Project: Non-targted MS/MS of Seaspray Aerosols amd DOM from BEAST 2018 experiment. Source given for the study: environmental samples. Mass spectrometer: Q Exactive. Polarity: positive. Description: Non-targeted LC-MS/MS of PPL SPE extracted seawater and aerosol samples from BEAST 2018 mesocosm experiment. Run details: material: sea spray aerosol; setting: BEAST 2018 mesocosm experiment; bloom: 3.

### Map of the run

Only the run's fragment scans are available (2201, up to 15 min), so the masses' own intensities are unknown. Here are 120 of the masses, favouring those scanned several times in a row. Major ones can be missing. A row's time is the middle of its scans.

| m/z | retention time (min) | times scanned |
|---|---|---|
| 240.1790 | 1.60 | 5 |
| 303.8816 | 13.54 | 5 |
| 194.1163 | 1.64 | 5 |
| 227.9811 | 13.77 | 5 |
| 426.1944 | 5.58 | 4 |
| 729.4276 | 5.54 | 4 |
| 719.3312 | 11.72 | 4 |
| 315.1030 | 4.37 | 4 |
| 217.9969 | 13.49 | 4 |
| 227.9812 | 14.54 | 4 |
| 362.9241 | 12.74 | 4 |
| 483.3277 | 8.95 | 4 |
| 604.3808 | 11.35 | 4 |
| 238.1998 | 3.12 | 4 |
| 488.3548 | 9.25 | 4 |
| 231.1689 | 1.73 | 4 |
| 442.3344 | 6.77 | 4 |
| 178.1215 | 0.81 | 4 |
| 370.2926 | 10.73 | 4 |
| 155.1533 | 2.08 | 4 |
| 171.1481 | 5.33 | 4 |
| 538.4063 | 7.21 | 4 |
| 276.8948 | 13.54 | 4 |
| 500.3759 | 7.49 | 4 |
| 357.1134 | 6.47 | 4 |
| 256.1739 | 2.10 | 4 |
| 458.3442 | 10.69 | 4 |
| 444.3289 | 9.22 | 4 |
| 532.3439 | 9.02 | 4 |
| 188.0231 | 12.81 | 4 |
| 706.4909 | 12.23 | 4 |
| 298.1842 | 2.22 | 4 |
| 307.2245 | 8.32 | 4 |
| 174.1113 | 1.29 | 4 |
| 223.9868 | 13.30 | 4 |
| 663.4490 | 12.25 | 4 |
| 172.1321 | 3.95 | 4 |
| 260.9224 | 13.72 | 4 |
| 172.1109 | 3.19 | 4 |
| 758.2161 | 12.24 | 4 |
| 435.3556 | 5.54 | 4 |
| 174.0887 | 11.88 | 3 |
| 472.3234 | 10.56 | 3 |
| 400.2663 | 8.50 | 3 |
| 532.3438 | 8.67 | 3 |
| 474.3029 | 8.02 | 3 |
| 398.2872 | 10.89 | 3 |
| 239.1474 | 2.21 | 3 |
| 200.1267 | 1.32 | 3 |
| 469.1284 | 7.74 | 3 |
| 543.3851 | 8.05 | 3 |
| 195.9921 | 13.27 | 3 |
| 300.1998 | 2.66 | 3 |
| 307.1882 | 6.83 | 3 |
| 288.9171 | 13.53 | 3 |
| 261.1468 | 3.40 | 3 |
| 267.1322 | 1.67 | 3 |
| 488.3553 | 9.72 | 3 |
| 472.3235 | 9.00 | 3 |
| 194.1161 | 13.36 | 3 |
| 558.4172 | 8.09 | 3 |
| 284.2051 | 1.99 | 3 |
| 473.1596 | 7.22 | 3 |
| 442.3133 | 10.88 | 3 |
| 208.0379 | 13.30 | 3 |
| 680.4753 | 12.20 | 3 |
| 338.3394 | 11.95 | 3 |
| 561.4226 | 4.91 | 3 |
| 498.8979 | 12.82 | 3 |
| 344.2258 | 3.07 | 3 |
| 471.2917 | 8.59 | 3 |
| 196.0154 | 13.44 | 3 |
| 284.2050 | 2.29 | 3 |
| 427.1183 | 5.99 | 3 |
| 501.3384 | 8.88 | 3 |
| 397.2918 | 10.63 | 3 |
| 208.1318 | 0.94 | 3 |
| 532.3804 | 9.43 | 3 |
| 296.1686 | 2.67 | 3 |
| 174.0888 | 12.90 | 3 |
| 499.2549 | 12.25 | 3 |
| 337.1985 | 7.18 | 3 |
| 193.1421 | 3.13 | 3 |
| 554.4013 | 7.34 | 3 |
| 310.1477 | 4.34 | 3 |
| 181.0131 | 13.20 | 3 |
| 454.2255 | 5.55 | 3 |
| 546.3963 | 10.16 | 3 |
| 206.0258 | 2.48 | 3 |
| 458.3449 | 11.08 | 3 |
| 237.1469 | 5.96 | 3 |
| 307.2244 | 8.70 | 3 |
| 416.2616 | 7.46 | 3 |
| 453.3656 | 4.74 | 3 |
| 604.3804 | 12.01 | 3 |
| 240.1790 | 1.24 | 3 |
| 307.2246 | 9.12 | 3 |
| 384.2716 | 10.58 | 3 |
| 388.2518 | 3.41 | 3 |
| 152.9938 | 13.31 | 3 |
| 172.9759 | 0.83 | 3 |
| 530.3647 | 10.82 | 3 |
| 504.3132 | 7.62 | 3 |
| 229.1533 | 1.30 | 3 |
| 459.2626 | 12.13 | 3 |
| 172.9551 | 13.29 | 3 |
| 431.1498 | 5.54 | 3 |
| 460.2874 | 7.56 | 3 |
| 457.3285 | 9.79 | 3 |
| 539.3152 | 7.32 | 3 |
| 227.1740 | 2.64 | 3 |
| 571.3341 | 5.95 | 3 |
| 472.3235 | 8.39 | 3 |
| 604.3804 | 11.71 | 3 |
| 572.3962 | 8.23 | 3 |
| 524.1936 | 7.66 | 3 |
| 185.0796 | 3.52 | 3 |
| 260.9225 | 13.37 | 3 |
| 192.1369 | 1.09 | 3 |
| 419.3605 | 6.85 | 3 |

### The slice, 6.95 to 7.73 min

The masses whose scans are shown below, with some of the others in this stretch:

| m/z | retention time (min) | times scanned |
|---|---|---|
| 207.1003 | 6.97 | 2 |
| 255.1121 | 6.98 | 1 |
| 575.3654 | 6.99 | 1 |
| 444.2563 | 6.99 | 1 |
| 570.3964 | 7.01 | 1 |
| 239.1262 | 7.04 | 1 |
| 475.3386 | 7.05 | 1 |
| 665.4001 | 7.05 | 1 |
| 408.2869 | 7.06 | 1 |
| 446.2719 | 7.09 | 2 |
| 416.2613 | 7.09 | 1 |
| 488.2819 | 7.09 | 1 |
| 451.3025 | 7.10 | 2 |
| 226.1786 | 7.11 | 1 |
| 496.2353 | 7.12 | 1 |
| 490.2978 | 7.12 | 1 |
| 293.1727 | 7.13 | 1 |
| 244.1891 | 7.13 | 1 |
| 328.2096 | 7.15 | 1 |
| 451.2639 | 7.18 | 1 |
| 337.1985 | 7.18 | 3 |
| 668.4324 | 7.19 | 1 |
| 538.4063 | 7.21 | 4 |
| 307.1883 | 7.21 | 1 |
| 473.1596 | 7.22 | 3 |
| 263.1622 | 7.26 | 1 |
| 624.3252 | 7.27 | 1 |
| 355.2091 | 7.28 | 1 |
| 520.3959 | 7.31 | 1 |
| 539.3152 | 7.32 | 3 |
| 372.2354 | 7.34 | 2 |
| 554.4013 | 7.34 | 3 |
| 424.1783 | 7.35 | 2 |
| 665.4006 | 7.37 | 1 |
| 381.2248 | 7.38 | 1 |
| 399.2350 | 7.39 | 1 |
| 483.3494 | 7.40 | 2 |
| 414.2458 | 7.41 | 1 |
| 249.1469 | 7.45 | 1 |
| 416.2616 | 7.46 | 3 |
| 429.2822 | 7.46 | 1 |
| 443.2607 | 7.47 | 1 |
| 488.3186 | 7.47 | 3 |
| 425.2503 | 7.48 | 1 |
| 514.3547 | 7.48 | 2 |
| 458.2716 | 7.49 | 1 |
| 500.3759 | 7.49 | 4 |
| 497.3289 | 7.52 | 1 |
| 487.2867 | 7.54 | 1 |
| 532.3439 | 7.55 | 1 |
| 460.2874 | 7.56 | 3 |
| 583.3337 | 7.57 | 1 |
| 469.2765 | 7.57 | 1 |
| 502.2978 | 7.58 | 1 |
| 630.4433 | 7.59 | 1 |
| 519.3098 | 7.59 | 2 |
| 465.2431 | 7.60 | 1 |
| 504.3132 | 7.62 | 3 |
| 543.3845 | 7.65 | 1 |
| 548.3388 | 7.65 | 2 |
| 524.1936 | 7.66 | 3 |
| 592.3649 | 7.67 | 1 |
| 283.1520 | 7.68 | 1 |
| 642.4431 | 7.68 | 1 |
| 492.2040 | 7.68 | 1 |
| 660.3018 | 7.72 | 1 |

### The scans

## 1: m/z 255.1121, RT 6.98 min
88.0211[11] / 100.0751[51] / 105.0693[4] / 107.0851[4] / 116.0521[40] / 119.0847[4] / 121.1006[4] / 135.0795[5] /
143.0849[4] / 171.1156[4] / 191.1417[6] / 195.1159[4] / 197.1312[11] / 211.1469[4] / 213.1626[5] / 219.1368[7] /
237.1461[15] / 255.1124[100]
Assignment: The ion is C18H16Na+. Another ion of the same compound would help confirm this. Much of the strong signal is not assigned to this ion.

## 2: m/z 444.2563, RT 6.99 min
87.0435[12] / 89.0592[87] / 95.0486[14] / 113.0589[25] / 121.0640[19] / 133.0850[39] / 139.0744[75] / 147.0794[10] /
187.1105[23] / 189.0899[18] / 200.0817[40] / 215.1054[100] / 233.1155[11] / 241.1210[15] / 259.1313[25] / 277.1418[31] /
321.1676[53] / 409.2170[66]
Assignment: Ion formula probably C22H38NO8+.
Fragment ions: 241.1210: C16H17O2+ | 233.1155: C14H17O3+ | 215.1054: C14H15O2+ | 200.0817: C13H12O2+• | 189.0899: C12H13O2+ | 187.1105: C13H15O+ | 147.0794: C10H11O+ | 139.0744: C8H11O2+ | 133.0850: C6H13O3+ | 121.0640: C8H9O+ | 113.0589: C6H9O2+ | 95.0486: C6H7O+ | 89.0592: C4H9O2+ | 87.0435: C4H7O2+

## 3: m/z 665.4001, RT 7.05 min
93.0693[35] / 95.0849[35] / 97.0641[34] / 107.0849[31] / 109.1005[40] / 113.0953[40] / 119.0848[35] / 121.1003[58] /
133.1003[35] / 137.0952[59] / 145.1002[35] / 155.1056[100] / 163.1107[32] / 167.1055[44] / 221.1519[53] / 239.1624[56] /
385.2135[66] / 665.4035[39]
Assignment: Ion formula probably C40H57O8+.
Fragment ions: 665.4035: C40H57O8+ (precursor) | 385.2135: C27H29O2+ | 239.1624: C14H23O3+ | 221.1519: C14H21O2+ | 167.1055: C10H15O2+ | 163.1107: C11H15O+ | 155.1056: C9H15O2+ | 145.1002: C11H13+ | 137.0952: C9H13O+ | 133.1003: C10H13+ | 121.1003: C9H13+ | 119.0848: C9H11+ | 113.0953: C7H13O+ | 109.1005: C8H13+ | 107.0849: C8H11+ | 97.0641: C6H9O+ | 95.0849: C7H11+ | 93.0693: C7H9+

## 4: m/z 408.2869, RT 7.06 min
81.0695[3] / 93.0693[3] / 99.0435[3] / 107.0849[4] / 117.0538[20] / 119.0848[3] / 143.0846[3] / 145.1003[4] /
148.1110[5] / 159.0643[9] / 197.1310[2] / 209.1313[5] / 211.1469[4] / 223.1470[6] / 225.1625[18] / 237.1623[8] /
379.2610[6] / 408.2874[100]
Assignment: By mass alone: 159.0643 C7H11O4+, 148.1110 C10H14N+, 145.1003 C11H13+, 143.0846 C11H11+, 119.0848 C9H11+, 117.0538 C5H9O3+, 107.0849 C8H11+, 99.0435 C5H7O2+, 93.0693 C7H9+, 81.0695 C6H9+. No formula scored well. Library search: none.

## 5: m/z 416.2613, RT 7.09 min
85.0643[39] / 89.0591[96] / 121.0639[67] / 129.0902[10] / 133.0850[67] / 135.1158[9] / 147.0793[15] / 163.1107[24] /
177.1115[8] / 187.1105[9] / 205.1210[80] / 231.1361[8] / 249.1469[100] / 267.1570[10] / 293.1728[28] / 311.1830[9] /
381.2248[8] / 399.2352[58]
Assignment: Ion C21H38NO7+, likely [M+NH4]+ of C21H34O7; structure open.
Fragment ions: 399.2352: C21H35O7+ loss of NH3 | 381.2248: C21H33O6+ loss of H2O + NH3 | 311.1830: C17H27O5+ | 267.1570: C15H23O4+ | 205.1210: C13H17O2+ | 187.1105: C13H15O+ | 177.1115: C8H17O4+ | 163.1107: C11H15O+ | 147.0793: C10H11O+ | 135.1158: C10H15+ | 133.0850: C6H13O3+ | 129.0902: C7H13O2+ | 121.0639: C8H9O+ | 89.0591: C4H9O2+ | 85.0643: C5H9O+

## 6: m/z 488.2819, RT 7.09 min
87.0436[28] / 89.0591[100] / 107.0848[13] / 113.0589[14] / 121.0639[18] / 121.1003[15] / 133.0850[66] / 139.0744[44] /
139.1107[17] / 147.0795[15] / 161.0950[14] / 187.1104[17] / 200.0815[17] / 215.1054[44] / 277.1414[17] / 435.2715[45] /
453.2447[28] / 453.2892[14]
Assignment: Losses from the precursor: H2O + NH3 to 453.2447. By mass alone: 139.1107 C9H15O+, 133.0850 C6H13O3+, 121.1003 C9H13+, 121.0639 C8H9O+, 113.0589 C6H9O2+, 107.0848 C8H11+, 89.0591 C4H9O2+, 87.0436 C4H7O2+. Often a marker: 133.0850 (polyethylene glycol unit), 89.0591 (polyethylene glycol unit); isomers are possible. No formula scored well. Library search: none.

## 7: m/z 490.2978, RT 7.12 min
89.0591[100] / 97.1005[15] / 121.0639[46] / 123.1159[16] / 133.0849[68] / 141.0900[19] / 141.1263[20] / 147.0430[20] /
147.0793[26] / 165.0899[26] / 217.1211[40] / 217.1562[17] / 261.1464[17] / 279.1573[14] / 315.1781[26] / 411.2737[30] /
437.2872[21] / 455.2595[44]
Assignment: Ion C24H44NO9+, likely [M+NH4]+ of C24H40O9; structure open.
Fragment ions: 455.2595: C24H39O8+ loss of H2O + NH3 | 315.1781: C16H27O6+ | 261.1464: C16H21O3+ | 217.1211: C14H17O2+ | 165.0899: C10H13O2+ | 147.0793: C10H11O+ | 147.0430: C9H7O2+ | 141.1263: C9H17O+ | 141.0900: C8H13O2+ | 133.0849: C6H13O3+ | 123.1159: C9H15+ | 121.0639: C8H9O+ | 97.1005: C7H13+ | 89.0591: C4H9O2+

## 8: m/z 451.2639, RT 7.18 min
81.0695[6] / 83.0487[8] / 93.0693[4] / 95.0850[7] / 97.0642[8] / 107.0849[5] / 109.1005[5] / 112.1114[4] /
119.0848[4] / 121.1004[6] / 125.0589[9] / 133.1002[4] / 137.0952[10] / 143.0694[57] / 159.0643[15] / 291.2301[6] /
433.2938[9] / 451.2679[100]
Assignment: By mass alone: 159.0643 C7H11O4+, 143.0694 C7H11O3+, 137.0952 C9H13O+, 133.1002 C10H13+, 125.0589 C7H9O2+, 121.1004 C9H13+, 119.0848 C9H11+, 112.1114 C7H14N+, 109.1005 C8H13+, 107.0849 C8H11+, 97.0642 C6H9O+, 95.0850 C7H11+, 93.0693 C7H9+, 83.0487 C5H7O+, 81.0695 C6H9+. No formula scored well. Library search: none.

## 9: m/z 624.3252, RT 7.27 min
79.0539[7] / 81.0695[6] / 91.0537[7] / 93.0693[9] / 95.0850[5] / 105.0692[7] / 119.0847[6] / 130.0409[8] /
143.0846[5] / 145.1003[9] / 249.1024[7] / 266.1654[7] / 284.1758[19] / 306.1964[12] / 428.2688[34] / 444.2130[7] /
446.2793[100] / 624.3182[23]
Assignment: By mass alone: 145.1003 C11H13+, 143.0846 C11H11+, 119.0847 C9H11+, 105.0692 C8H9+, 95.0850 C7H11+, 93.0693 C7H9+, 91.0537 C7H7+, 81.0695 C6H9+, 79.0539 C6H7+. Ranked ion formulas (unconfirmed): C32H51NO9P+ 0.39. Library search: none.

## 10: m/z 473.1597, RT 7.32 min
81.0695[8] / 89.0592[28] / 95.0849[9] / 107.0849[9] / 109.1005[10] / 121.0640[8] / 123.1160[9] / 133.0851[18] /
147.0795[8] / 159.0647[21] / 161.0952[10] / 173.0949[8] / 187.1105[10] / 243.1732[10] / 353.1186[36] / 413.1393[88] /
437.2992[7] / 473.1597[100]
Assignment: Losses from the precursor: C2H4O2 to 413.1393. By mass alone: 133.0851 C6H13O3+, 123.1160 C9H15+, 121.0640 C8H9O+, 109.1005 C8H13+, 107.0849 C8H11+, 95.0849 C7H11+, 89.0592 C4H9O2+, 81.0695 C6H9+. Often a marker: 133.0851 (polyethylene glycol unit), 89.0592 (polyethylene glycol unit); isomers are possible. Ranked ion formulas (unconfirmed): C19H30NaO12+ 0.34; C25H29O7S+ 0.18. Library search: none.

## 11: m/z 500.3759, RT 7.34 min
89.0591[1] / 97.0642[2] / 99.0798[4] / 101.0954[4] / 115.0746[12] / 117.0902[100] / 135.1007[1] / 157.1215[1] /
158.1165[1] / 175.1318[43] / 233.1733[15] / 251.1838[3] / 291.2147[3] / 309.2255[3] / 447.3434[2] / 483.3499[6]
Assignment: Likely PPG (8), CC(O)COC(C)COC(C)COC(C)COC(C)COC(C)COC(C)COC(C)CO (C24H50O9, [M+NH4]+).
Ranked candidates for C24H50O9 [M+NH4]+: PPG (8), CC(O)COC(C)COC(C)COC(C)COC(C)COC(C)COC(C)COC(C)CO: 0.77 | OCCCOCCCOCCCOCCCOCCCOCCCOCCCOCCCO: 0.05 | CC(O)COC(C)COC(C)COC(C)COCC(C)OCC(C)OCC(C)OCC(C)O: 0.04 | something else: 0.14
Fragment ions: 483.3499: C24H51O9+ loss of NH3 | 233.1733: C12H25O4+ | 175.1318: C9H19O3+ | 117.0902: C6H13O2+ | 115.0746: C6H11O2+ | 99.0798: C6H11O+

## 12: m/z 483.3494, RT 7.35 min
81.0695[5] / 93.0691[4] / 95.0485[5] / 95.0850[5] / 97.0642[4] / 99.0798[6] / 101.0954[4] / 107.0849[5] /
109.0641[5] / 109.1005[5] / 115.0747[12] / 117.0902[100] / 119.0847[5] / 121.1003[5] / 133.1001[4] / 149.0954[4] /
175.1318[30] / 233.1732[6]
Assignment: Likely PPG (8), CC(O)COC(C)COC(C)COC(C)COC(C)COC(C)COC(C)COC(C)CO or a close isomer (C24H50O9, [M+H]+). Likely class: Organooxygen compounds.
Ranked candidates for C24H50O9 [M+H]+: PPG (8), CC(O)COC(C)COC(C)COC(C)COC(C)COC(C)COC(C)COC(C)CO: 0.32 | CC(O)COC(C)COC(C)COC(C)COCC(C)OCC(C)OCC(C)OCC(C)O: 0.06 | something else: 0.62
Fragment ions: 233.1732: C12H25O4+ | 175.1318: C9H19O3+ | 133.1001: C10H13+ | 121.1003: C9H13+ | 119.0847: C9H11+ | 117.0902: C6H13O2+ | 115.0747: C6H11O2+ | 109.1005: C8H13+ | 109.0641: C7H9O+ | 107.0849: C8H11+ | 99.0798: C6H11O+ | 97.0642: C6H9O+ | 95.0850: C7H11+ | 95.0485: C6H7O+ | 93.0691: C7H9+ | 81.0695: C6H9+

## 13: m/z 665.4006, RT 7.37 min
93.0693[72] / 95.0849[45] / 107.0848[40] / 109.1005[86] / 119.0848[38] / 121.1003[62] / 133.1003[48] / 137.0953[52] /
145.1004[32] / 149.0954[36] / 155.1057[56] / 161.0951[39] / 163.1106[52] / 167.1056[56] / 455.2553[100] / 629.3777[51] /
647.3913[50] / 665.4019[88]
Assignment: Ion formula probably C40H57O8+.
Fragment ions: 665.4019: C40H57O8+ (precursor) | 647.3913: C40H55O7+ loss of H2O | 629.3777: C40H53O6+ loss of 2 H2O | 167.1056: C10H15O2+ | 163.1106: C11H15O+ | 161.0951: C11H13O+ | 155.1057: C9H15O2+ | 149.0954: C10H13O+ | 145.1004: C11H13+ | 137.0953: C9H13O+ | 133.1003: C10H13+ | 121.1003: C9H13+ | 119.0848: C9H11+ | 109.1005: C8H13+ | 107.0848: C8H11+ | 95.0849: C7H11+ | 93.0693: C7H9+

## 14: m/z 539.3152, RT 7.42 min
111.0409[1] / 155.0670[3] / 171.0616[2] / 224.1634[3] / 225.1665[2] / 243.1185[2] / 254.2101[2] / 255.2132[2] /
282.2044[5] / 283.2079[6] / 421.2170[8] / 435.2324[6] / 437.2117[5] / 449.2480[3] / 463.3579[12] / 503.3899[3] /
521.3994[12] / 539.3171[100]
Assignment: Ion formula probably C27H48NaO9+.

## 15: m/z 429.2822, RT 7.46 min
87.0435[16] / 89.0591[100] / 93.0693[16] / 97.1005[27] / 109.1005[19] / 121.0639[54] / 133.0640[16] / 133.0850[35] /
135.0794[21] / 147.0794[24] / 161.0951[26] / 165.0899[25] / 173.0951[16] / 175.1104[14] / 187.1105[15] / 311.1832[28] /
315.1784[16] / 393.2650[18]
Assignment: Ion C23H41O7+, likely [M+H]+ of C23H40O7; structure open.
Fragment ions: 315.1784: C16H27O6+ | 311.1832: C17H27O5+ | 187.1105: C13H15O+ | 175.1104: C12H15O+ | 173.0951: C12H13O+ | 165.0899: C10H13O2+ | 161.0951: C11H13O+ | 147.0794: C10H11O+ | 135.0794: C9H11O+ | 133.0850: C6H13O3+ | 133.0640: C9H9O+ | 121.0639: C8H9O+ | 109.1005: C8H13+ | 97.1005: C7H13+ | 93.0693: C7H9+ | 89.0591: C4H9O2+ | 87.0435: C4H7O2+

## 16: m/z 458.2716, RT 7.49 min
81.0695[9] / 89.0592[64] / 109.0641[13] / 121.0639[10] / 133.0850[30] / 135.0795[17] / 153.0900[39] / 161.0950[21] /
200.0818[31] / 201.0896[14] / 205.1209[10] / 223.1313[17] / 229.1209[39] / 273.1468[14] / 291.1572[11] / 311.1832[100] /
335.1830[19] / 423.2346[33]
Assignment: Ion C23H40NO8+, likely [M+NH4]+ of C23H36O8; structure open.
Fragment ions: 423.2346: C23H35O7+ loss of H2O + NH3 | 311.1832: C17H27O5+ | 229.1209: C15H17O2+ | 223.1313: C13H19O3+ | 205.1209: C13H17O2+ | 201.0896: C13H13O2+ | 200.0818: C13H12O2+• | 161.0950: C11H13O+ | 153.0900: C9H13O2+ | 135.0795: C9H11O+ | 133.0850: C6H13O3+ | 121.0639: C8H9O+ | 109.0641: C7H9O+ | 89.0592: C4H9O2+ | 81.0695: C6H9+

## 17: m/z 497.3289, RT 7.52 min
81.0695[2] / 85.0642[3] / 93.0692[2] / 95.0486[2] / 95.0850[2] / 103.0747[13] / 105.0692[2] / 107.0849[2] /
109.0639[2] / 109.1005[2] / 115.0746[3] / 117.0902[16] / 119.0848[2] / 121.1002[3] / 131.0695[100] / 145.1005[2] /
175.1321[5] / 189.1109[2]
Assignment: Ion formula probably C24H49O10+.
Fragment ions: 175.1321: C9H19O3+ | 131.0695: C6H11O3+ | 117.0902: C6H13O2+ | 103.0747: C5H11O2+

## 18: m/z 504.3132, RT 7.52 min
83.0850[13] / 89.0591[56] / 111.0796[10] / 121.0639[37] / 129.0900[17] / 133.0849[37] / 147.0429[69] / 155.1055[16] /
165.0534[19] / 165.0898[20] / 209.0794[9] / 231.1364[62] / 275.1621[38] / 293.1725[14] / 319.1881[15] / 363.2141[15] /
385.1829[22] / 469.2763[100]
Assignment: Ion C25H46NO9+, likely [M+NH4]+ of C25H42O9; structure open.
Fragment ions: 469.2763: C25H41O8+ loss of H2O + NH3 | 275.1621: C17H23O3+ | 231.1364: C15H19O2+ | 209.0794: C11H13O4+ | 165.0898: C10H13O2+ | 165.0534: C9H9O3+ | 155.1055: C9H15O2+ | 147.0429: C9H7O2+ | 133.0849: C6H13O3+ | 129.0900: C7H13O2+ | 121.0639: C8H9O+ | 111.0796: C7H11O+ | 89.0591: C4H9O2+ | 83.0850: C6H11+

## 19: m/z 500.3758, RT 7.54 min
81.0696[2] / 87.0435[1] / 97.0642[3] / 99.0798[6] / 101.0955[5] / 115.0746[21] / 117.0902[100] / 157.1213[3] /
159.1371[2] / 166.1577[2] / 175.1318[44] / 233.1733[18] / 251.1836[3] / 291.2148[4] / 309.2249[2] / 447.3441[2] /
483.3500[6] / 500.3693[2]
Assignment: Likely PPG (8), CC(O)COC(C)COC(C)COC(C)COC(C)COC(C)COC(C)COC(C)CO (C24H50O9, [M+NH4]+).
Ranked candidates for C24H50O9 [M+NH4]+: PPG (8), CC(O)COC(C)COC(C)COC(C)COC(C)COC(C)COC(C)COC(C)CO: 0.77 | OCCCOCCCOCCCOCCCOCCCOCCCOCCCOCCCO: 0.05 | CC(O)COC(C)COC(C)COC(C)COCC(C)OCC(C)OCC(C)OCC(C)O: 0.04 | something else: 0.14
Fragment ions: 483.3500: C24H51O9+ loss of NH3 | 233.1733: C12H25O4+ | 175.1318: C9H19O3+ | 117.0902: C6H13O2+ | 115.0746: C6H11O2+ | 101.0955: C6H13O+ | 99.0798: C6H11O+

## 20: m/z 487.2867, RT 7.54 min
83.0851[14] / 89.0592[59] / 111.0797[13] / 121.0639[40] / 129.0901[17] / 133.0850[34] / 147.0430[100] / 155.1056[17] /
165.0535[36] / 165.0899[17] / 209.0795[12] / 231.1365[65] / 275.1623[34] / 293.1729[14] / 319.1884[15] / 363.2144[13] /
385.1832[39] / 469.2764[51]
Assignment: Appears at about the same time as scan 18, and the two masses fit one molecule, C25H42O9, as [M+NH4]+ there and [M+H]+ here. That would make the ion C25H43O9+.
Fragment ions: 469.2764: C25H41O8+ loss of H2O | 385.1832: C19H29O8+ | 293.1729: C17H25O4+ | 231.1365: C15H19O2+ | 209.0795: C11H13O4+ | 165.0899: C10H13O2+ | 165.0535: C9H9O3+ | 155.1056: C9H15O2+ | 147.0430: C9H7O2+ | 133.0850: C6H13O3+ | 129.0901: C7H13O2+ | 121.0639: C8H9O+ | 111.0797: C7H11O+ | 89.0592: C4H9O2+ | 83.0851: C6H11+

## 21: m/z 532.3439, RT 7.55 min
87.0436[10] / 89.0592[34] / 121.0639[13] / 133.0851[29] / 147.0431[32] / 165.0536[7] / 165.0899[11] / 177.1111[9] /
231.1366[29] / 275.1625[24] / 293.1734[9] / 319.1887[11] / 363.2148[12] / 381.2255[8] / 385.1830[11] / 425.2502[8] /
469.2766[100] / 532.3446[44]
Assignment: By mass alone: 133.0851 C6H13O3+, 121.0639 C8H9O+, 89.0592 C4H9O2+, 87.0436 C4H7O2+. Often a marker: 133.0851 (polyethylene glycol unit), 89.0592 (polyethylene glycol unit); isomers are possible. No formula scored well. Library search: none.

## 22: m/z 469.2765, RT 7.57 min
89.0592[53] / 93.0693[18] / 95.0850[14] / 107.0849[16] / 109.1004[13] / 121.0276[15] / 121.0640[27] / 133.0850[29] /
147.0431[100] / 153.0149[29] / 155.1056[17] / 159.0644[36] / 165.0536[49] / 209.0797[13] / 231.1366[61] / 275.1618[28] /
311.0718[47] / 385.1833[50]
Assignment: Appears at about the same time as scan 18, and together they fit one molecule, C25H42O9, as [M+NH4]+ there and [M+H-H2O]+ here. That would make the ion C25H41O8+.
Fragment ions: 385.1833: C19H29O8+ loss of C6H12 | 275.1618: C17H23O3+ | 231.1366: C15H19O2+ | 209.0797: C11H13O4+ | 165.0536: C9H9O3+ | 159.0644: C7H11O4+ | 155.1056: C9H15O2+ | 147.0431: C9H7O2+ | 133.0850: C6H13O3+ | 121.0640: C8H9O+ | 121.0276: C7H5O2+ | 109.1004: C8H13+ | 107.0849: C8H11+ | 95.0850: C7H11+ | 93.0693: C7H9+ | 89.0592: C4H9O2+

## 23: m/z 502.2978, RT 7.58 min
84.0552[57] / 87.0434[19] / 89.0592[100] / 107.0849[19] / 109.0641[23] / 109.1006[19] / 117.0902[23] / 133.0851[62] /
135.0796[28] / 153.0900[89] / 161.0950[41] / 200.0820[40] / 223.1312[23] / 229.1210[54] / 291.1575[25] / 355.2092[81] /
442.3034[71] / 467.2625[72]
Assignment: Ion C25H44NO9+, likely [M+NH4]+ of C25H40O9; structure open.
Fragment ions: 467.2625: C25H39O8+ loss of H2O + NH3 | 355.2092: C19H31O6+ | 229.1210: C15H17O2+ | 223.1312: C13H19O3+ | 200.0820: C13H12O2+• | 161.0950: C11H13O+ | 153.0900: C9H13O2+ | 135.0796: C9H11O+ | 133.0851: C6H13O3+ | 117.0902: C6H13O2+ | 109.1006: C8H13+ | 109.0641: C7H9O+ | 107.0849: C8H11+ | 89.0592: C4H9O2+ | 87.0434: C4H7O2+

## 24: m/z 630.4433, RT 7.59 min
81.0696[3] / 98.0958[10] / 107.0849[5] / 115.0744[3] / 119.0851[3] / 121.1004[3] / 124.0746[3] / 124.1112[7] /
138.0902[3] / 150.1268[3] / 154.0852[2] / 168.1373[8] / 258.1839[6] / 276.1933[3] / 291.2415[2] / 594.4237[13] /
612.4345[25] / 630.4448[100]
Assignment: Ion C36H60N3O6+, likely [M+H]+ of C36H59N3O6; structure open.
Fragment ions: 630.4448: C36H60N3O6+ (precursor) | 612.4345: C36H58N3O5+ loss of H2O | 594.4237: C36H56N3O4+ loss of 2 H2O | 291.2415: C18H31N2O+ | 276.1933: C17H26NO2+ | 258.1839: C17H24NO+ | 168.1373: C10H18NO+ | 154.0852: C8H12NO2+ | 150.1268: C10H16N+ | 138.0902: C8H12NO+ | 124.1112: C8H14N+ | 124.0746: C7H10NO+ | 121.1004: C9H13+ | 119.0851: C9H11+ | 115.0744: C6H11O2+ | 107.0849: C8H11+ | 98.0958: C6H12N+ | 81.0696: C6H9+

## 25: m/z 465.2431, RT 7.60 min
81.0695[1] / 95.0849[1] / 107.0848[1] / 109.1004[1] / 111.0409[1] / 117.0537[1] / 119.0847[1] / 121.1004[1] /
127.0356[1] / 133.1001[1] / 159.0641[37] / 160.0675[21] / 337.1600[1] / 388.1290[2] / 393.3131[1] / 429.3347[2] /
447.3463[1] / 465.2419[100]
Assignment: Ion C23H38NaO8+, likely [M+Na]+ of C23H38O8; structure open. Another ion of the same compound would help confirm this.
Fragment ions: 465.2419: C23H38NaO8+ (precursor) | 159.0641: C7H11O4+

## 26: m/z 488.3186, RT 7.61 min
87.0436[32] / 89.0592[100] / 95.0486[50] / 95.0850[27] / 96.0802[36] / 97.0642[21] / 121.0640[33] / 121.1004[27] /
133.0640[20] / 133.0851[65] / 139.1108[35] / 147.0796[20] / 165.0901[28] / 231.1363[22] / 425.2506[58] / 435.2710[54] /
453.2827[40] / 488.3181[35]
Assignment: Losses from the precursor: H2O + NH3 to 453.2827. Ranked ion formulas (unconfirmed): C25H46NO8+ 0.85. Assuming C25H46NO8+: assigned ions: 453.2827 C25H41O7+, 435.2710 C25H39O6+, 425.2506 C23H37O7+, 231.1363 C15H19O2+, 165.0901 C10H13O2+, 147.0796 C10H11O+, 139.1108 C9H15O+, 133.0851 C6H13O3+, 133.0640 C9H9O+, 121.1004 C9H13+, 121.0640 C8H9O+, 97.0642 C6H9O+, 95.0850 C7H11+, 95.0486 C6H7O+, 89.0592 C4H9O2+, 87.0436 C4H7O2+. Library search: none.

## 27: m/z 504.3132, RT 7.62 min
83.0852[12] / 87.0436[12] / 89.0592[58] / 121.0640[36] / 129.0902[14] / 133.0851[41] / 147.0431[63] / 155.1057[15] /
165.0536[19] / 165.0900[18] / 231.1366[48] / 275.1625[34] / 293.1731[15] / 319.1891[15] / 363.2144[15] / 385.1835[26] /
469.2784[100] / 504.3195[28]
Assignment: Ion C25H46NO9+, likely [M+NH4]+ of C25H42O9; structure open.
Fragment ions: 469.2784: C25H41O8+ loss of H2O + NH3 | 275.1625: C17H23O3+ | 231.1366: C15H19O2+ | 165.0900: C10H13O2+ | 165.0536: C9H9O3+ | 155.1057: C9H15O2+ | 147.0431: C9H7O2+ | 133.0851: C6H13O3+ | 129.0902: C7H13O2+ | 121.0640: C8H9O+ | 89.0592: C4H9O2+ | 87.0436: C4H7O2+ | 83.0852: C6H11+

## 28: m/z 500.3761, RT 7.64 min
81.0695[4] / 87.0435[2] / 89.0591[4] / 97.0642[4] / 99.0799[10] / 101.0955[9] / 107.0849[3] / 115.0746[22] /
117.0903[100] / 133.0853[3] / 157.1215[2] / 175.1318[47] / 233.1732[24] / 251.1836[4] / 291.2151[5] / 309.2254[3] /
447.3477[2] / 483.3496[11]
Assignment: Likely PPG (8), CC(O)COC(C)COC(C)COC(C)COC(C)COC(C)COC(C)COC(C)CO (C24H50O9, [M+NH4]+).
Ranked candidates for C24H50O9 [M+NH4]+: PPG (8), CC(O)COC(C)COC(C)COC(C)COC(C)COC(C)COC(C)COC(C)CO: 0.76 | OCCCOCCCOCCCOCCCOCCCOCCCOCCCOCCCO: 0.05 | CC(O)COC(C)COC(C)COC(C)COCC(C)OCC(C)OCC(C)OCC(C)O: 0.04 | something else: 0.15
Fragment ions: 483.3496: C24H51O9+ loss of NH3 | 251.1836: C12H27O5+ | 233.1732: C12H25O4+ | 175.1318: C9H19O3+ | 117.0903: C6H13O2+ | 115.0746: C6H11O2+ | 101.0955: C6H13O+ | 99.0799: C6H11O+ | 97.0642: C6H9O+

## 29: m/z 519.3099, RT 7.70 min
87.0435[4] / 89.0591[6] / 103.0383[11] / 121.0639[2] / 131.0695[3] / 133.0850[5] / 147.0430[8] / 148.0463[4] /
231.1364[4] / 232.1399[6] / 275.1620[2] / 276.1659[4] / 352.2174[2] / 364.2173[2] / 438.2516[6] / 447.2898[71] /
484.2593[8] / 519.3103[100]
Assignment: Ion formula probably C24H48NaO10+. A better scan would help confirm this.
Fragment ions: 519.3103: C24H48NaO10+ (precursor) | 447.2898: C21H44NaO8+ loss of C3H4O2 | 231.1364: C15H19O2+ | 147.0430: C9H7O2+ | 133.0850: C6H13O3+ | 103.0383: C4H7O3+ | 89.0591: C4H9O2+ | 87.0435: C4H7O2+

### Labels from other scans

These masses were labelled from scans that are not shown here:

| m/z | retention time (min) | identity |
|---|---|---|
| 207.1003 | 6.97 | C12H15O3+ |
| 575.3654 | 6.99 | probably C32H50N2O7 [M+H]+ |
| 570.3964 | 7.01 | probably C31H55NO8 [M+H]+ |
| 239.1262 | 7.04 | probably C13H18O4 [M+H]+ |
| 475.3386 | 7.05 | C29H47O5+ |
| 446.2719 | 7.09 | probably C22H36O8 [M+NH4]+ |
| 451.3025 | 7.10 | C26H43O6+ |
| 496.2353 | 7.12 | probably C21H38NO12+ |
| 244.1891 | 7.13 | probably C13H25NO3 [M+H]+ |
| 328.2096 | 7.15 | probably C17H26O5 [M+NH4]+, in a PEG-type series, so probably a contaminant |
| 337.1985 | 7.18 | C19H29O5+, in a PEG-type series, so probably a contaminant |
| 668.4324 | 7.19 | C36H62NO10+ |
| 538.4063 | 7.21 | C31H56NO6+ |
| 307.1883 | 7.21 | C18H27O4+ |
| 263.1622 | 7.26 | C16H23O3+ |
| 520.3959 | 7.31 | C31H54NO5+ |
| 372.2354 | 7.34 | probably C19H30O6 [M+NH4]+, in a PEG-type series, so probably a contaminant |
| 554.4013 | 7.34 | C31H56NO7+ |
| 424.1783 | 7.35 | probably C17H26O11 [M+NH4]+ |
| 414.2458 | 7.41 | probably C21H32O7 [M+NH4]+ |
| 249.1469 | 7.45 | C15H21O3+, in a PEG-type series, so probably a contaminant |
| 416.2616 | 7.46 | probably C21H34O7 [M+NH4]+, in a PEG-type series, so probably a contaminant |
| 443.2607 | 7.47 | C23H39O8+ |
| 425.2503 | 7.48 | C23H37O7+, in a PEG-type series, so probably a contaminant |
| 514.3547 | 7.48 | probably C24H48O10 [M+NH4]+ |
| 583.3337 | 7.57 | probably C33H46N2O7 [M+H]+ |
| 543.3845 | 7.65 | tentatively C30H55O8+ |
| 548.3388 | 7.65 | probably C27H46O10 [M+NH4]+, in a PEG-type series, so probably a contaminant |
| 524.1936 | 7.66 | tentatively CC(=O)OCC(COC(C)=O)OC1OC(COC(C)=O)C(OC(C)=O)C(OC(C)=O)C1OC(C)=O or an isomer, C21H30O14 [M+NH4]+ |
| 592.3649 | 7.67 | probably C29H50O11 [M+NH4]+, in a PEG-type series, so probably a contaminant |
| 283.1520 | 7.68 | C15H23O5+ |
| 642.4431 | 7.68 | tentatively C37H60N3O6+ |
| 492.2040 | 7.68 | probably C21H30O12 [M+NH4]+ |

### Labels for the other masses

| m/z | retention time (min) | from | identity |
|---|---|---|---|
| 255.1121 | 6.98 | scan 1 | probably C18H16Na+ (the spectrum may be mixed) |
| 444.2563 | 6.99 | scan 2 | tentatively C22H38NO8+ |
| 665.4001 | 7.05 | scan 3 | tentatively C40H57O8+ |
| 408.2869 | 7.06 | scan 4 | unlabelled |
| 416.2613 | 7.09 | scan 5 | probably C21H34O7 [M+NH4]+, in a PEG-type series, so probably a contaminant |
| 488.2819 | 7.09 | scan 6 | unlabelled |
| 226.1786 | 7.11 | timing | probably [M+H-H2O]+ of the molecule that gives 244.1891 (C13H25NO3) |
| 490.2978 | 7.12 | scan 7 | probably C24H40O9 [M+NH4]+ |
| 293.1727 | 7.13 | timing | probably [M+H-H2O]+ of the molecule that gives 328.2096 (C17H26O5), in a PEG-type series, so probably a contaminant |
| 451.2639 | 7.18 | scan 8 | unlabelled |
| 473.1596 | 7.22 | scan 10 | unlabelled |
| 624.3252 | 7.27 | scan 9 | unlabelled |
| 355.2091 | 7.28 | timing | probably [M+H]+ of the molecule that gives 372.2354 (C19H30O6), in a PEG-type series, so probably a contaminant |
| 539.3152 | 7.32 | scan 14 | tentatively C27H48NaO9+ |
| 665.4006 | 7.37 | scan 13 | tentatively C40H57O8+ |
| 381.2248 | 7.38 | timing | probably [M+H-H2O]+ of the molecule that gives 416.2616 (C21H34O7), in a PEG-type series, so probably a contaminant |
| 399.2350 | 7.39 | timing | probably [M+H]+ of the molecule that gives 416.2616 (C21H34O7), in a PEG-type series, so probably a contaminant |
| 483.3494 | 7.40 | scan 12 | likely PPG (8) or an isomer, C24H50O9 [M+H]+, usually a lab contaminant |
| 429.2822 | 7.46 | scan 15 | probably C23H40O7 [M+H]+ |
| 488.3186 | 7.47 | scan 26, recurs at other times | unlabelled (perhaps background, or a peak's tail) |
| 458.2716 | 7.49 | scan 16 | probably C23H36O8 [M+NH4]+ |
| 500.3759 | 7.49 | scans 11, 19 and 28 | likely PPG (8), C24H50O9 [M+NH4]+, usually a lab contaminant |
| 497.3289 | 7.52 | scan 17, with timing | probably [M+H]+ of the molecule that gives 514.3547 (C24H48O10) |
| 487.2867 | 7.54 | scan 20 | probably C25H42O9 [M+H]+ |
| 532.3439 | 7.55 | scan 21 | unlabelled |
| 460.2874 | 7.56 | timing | probably [M+NH4]+ of the molecule that gives 465.2431 (C23H38O8) |
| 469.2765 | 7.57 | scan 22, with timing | probably [M+H-H2O]+ of the molecule that gives 487.2867 (C25H42O9) |
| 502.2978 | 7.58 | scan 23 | probably C25H40O9 [M+NH4]+ |
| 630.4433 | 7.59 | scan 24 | probably C36H59N3O6 [M+H]+ |
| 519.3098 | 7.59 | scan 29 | tentatively C24H48NaO10+ |
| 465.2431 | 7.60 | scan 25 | probably C23H38O8 [M+Na]+ |
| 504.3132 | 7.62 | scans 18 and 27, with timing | probably [M+NH4]+ of the molecule that gives 487.2867 (C25H42O9) |
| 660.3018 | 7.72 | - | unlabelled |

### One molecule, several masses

- At 7.13 min, 2 masses probably come from one molecule, C13H25NO3: 244.1891 [M+H]+ and 226.1786 [M+H-H2O]+.
- At 7.15 min, 2 masses probably come from one molecule, C17H26O5, in a PEG-type series, so probably a contaminant: 328.2096 [M+NH4]+ and 293.1727 [M+H-H2O]+.
- At 7.34 min, 2 masses probably come from one molecule, C19H30O6, in a PEG-type series, so probably a contaminant: 372.2354 [M+NH4]+ and 355.2091 [M+H]+.
- At 7.46 min, 3 masses probably come from one molecule, C21H34O7, in a PEG-type series, so probably a contaminant: 416.2616 [M+NH4]+, 399.2350 [M+H]+ and 381.2248 [M+H-H2O]+.
- At 7.48 min, 2 masses probably come from one molecule, C24H48O10: 514.3547 [M+NH4]+ and 497.3289 [M+H]+.
- At 7.54 min, 3 masses probably come from one molecule, C25H42O9: 487.2867 [M+H]+, 504.3132 [M+NH4]+ and 469.2765 [M+H-H2O]+.
- At 7.60 min, 2 masses probably come from one molecule, C23H38O8: 465.2431 [M+Na]+ and 460.2874 [M+NH4]+.